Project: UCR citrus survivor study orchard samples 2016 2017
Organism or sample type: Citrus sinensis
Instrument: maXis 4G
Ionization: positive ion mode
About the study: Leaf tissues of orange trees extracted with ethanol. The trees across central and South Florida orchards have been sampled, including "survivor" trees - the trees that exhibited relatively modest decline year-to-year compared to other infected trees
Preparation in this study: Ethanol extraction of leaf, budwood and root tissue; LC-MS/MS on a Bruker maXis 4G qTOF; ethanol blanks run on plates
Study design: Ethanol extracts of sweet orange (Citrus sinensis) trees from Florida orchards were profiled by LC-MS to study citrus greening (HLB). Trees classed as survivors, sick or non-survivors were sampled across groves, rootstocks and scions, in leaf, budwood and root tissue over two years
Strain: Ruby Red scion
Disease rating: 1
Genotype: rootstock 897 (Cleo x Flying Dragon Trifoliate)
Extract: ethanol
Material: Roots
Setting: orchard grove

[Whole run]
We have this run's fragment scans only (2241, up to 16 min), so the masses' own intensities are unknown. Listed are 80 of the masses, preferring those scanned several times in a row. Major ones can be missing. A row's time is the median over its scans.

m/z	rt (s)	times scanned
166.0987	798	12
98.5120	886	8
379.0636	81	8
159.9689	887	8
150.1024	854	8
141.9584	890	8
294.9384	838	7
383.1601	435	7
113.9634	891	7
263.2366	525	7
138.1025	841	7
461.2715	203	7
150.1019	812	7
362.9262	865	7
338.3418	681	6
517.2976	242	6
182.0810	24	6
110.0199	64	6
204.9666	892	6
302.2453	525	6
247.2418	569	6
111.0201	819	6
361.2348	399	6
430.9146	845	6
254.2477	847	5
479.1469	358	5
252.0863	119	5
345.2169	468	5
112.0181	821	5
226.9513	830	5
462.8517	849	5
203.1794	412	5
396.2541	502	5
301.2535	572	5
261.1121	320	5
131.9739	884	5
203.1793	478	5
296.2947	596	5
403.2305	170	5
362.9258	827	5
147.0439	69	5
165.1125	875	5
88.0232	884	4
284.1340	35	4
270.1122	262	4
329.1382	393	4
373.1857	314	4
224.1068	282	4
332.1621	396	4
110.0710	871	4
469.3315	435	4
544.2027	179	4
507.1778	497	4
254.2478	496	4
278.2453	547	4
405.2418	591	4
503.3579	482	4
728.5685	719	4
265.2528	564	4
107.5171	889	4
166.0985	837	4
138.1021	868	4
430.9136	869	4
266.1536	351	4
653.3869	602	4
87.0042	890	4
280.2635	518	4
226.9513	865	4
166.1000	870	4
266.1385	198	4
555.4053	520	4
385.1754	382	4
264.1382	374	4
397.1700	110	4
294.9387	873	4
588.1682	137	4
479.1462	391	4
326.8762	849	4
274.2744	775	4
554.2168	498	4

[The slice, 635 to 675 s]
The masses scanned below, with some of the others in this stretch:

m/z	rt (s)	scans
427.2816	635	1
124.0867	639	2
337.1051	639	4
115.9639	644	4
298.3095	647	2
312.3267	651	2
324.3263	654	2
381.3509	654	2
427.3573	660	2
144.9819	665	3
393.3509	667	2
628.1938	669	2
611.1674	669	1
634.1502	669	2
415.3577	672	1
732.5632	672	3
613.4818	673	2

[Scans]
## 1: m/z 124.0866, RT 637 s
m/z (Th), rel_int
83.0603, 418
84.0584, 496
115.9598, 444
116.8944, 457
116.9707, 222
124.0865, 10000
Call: Tentative composition C6H10N3+.

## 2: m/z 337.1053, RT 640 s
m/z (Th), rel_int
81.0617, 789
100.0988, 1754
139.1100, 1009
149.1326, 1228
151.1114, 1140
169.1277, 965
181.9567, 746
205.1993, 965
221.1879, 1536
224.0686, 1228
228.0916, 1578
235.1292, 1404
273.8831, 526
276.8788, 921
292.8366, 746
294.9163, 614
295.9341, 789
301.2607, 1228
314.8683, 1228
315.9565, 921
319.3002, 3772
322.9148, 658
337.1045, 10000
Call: Tentative composition C18H18NaO5+. A better scan would help confirm this.

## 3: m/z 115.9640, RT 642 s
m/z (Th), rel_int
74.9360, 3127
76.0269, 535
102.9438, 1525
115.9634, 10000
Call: Likely inorganic or metal-containing ion. A better scan would help confirm this.

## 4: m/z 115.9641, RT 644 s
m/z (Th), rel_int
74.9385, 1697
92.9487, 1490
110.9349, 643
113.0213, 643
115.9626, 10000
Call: Likely inorganic or metal-containing ion.

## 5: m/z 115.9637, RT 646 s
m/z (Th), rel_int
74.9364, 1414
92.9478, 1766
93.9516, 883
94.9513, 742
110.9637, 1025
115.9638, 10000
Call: Likely inorganic or metal-containing ion.

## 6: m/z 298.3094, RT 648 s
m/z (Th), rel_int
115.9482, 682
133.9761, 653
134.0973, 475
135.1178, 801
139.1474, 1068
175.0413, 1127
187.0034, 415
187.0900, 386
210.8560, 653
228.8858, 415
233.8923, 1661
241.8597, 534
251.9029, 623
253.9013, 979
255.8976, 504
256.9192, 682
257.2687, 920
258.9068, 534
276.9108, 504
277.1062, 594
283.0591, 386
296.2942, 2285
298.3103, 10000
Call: Tentative composition C19H40NO+. A better scan would help confirm this.

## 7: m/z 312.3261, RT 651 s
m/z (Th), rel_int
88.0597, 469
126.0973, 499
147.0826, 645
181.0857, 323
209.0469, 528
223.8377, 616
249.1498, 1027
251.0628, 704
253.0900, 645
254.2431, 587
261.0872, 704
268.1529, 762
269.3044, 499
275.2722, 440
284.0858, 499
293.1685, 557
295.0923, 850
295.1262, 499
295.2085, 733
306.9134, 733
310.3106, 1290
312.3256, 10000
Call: Tentative composition C20H42NO+. A better scan would help confirm this.

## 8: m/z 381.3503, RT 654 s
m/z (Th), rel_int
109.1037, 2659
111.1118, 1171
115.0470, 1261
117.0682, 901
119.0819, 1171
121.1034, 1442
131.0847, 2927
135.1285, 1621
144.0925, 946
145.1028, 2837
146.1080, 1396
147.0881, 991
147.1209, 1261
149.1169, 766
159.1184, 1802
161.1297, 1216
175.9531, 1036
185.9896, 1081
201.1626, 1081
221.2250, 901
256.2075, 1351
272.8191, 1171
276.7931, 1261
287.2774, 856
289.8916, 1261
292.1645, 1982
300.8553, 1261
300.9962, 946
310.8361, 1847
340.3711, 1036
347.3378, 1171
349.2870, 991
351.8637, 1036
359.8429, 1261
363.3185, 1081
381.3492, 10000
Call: Tentative composition C28H45+. A better scan would help confirm this. Some main peaks are unassigned, so the spectrum may be mixed.

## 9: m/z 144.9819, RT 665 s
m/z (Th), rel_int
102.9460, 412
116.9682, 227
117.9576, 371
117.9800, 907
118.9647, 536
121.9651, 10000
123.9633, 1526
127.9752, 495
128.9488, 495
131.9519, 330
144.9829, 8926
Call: Likely inorganic or metal-containing ion.

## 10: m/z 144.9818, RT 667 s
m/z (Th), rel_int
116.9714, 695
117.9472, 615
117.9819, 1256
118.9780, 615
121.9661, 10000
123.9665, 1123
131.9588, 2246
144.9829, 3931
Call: Likely inorganic or metal-containing ion.

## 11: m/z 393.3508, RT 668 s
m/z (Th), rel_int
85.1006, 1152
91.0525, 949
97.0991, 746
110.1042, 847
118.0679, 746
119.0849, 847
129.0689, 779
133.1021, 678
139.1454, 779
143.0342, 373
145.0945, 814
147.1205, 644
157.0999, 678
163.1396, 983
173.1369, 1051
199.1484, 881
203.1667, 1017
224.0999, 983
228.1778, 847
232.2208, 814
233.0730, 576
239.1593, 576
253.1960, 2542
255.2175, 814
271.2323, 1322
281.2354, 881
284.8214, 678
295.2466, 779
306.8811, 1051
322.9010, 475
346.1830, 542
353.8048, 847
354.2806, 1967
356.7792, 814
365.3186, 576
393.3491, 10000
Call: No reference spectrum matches. Formula: undetermined. Neutral losses: C2H4 to 365.3186. Small ions: 119.0849 C9H11+, 85.1006 C6H13+.

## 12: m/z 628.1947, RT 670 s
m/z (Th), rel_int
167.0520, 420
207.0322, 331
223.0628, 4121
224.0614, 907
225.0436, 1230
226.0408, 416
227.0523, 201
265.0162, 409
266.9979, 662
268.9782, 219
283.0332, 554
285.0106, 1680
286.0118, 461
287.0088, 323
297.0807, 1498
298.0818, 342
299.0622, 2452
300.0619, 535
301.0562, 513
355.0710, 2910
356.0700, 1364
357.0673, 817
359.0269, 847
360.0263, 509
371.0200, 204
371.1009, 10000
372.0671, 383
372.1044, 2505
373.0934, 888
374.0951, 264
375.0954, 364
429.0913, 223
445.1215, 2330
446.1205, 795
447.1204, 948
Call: Likely siloxane background ion.

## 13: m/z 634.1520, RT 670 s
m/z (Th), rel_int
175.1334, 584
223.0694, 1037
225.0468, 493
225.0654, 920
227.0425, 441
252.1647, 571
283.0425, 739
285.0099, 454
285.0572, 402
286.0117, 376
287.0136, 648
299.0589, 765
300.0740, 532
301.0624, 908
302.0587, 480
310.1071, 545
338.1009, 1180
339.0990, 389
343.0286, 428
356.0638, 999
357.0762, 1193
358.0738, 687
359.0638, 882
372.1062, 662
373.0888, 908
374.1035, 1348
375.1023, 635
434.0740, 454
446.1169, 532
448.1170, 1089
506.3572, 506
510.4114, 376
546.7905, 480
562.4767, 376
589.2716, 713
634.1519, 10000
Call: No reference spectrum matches. Tentative formulas, best first: C28H32N3O10S2+, score 0.12.

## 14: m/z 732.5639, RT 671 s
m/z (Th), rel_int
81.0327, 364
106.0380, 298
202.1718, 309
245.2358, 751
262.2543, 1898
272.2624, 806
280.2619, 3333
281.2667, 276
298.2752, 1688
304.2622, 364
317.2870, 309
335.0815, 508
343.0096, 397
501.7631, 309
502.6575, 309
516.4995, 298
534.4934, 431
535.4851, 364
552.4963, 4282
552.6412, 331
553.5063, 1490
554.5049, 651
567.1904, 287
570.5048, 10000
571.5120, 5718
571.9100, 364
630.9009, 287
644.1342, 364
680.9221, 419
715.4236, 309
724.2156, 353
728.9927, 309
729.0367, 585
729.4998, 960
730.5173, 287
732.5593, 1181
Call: Tentative composition C40H78NO10+. A better scan would help confirm this.

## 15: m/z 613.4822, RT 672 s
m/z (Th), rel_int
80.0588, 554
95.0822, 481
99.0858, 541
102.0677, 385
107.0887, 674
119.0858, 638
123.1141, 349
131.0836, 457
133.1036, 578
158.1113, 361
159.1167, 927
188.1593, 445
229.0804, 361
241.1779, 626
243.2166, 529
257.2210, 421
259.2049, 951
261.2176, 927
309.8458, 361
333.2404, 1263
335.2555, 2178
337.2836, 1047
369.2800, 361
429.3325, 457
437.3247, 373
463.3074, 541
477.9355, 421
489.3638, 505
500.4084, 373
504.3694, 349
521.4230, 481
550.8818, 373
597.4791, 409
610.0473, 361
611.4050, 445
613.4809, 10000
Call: Tentative composition C39H65O5+.

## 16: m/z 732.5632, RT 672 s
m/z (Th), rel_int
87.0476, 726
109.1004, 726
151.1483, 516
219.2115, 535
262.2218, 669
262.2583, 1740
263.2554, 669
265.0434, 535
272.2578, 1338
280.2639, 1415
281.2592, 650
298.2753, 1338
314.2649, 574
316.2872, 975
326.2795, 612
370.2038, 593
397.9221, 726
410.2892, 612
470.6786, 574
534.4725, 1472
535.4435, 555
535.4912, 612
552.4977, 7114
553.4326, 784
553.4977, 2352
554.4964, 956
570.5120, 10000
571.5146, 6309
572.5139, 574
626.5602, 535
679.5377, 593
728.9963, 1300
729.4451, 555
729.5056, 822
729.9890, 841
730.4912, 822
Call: Tentative composition C40H78NO10+. A better scan would help confirm this.
Peak formulas, by exact mass: 109.1004 C8H13+; 151.1483 C11H19+; 272.2578 C16H34NO2+; 280.2639 C18H34NO+; 534.4725 C30H64NO6+ (loss of C10H14O4); 552.4977 C34H66NO4+ (loss of C6H12O6); 553.4977 C38H65O2+

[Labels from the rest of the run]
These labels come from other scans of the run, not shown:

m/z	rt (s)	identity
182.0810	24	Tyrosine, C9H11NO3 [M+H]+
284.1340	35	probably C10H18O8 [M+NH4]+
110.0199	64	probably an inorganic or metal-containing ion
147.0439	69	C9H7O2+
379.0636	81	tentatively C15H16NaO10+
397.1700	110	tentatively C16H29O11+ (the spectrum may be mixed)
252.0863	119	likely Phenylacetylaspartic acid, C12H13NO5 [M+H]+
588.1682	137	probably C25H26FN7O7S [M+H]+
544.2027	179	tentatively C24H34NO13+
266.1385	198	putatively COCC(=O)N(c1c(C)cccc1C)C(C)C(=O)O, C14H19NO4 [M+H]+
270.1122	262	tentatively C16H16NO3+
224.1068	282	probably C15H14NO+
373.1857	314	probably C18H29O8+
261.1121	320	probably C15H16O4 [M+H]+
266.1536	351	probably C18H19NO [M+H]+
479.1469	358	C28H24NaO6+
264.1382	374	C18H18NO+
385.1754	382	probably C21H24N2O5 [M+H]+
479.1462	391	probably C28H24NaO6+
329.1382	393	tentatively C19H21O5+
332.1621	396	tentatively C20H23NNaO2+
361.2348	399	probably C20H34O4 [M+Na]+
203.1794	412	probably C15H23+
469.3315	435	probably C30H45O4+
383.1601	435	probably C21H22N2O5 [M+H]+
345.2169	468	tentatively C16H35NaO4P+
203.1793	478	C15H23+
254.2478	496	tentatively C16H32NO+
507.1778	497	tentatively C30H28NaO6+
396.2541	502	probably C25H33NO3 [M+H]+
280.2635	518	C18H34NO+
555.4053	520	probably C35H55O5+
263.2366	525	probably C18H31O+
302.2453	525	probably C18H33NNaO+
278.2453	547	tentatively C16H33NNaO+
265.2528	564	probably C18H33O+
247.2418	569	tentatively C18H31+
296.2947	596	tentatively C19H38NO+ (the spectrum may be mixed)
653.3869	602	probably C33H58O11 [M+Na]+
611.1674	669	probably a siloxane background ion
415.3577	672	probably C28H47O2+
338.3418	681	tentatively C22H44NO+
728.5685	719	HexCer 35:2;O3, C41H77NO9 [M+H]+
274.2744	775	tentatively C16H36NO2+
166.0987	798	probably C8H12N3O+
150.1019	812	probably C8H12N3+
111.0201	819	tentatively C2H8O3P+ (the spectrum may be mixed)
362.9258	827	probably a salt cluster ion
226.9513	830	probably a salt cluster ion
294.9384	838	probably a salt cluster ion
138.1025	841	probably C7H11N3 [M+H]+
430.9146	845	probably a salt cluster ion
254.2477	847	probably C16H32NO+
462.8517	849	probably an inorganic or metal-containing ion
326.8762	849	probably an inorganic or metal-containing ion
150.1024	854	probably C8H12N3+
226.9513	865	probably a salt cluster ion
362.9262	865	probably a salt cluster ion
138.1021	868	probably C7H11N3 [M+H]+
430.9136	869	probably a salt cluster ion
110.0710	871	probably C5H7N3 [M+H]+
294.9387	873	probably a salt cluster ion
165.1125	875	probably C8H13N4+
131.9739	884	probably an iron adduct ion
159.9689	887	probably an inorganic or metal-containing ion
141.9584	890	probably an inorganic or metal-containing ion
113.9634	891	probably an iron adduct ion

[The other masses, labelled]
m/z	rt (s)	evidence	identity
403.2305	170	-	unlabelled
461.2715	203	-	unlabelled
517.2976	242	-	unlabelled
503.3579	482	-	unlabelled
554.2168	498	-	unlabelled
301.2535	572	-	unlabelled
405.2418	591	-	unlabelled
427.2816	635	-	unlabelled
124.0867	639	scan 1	tentatively C6H10N3+
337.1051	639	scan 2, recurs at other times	tentatively C18H18NaO5+ (perhaps background, or a peak's tail)
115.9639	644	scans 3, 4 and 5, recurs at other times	probably an inorganic or metal-containing ion (perhaps background, or a peak's tail)
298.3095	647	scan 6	tentatively C19H40NO+
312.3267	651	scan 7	tentatively C20H42NO+
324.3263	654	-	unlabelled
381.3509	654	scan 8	tentatively C28H45+ (the spectrum may be mixed)
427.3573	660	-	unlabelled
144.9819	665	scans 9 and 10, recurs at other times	probably an inorganic or metal-containing ion (perhaps background, or a peak's tail)
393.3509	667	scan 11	unlabelled
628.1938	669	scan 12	probably a siloxane background ion
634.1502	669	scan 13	unlabelled
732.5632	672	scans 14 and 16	tentatively C40H78NO10+
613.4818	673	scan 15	tentatively C39H65O5+
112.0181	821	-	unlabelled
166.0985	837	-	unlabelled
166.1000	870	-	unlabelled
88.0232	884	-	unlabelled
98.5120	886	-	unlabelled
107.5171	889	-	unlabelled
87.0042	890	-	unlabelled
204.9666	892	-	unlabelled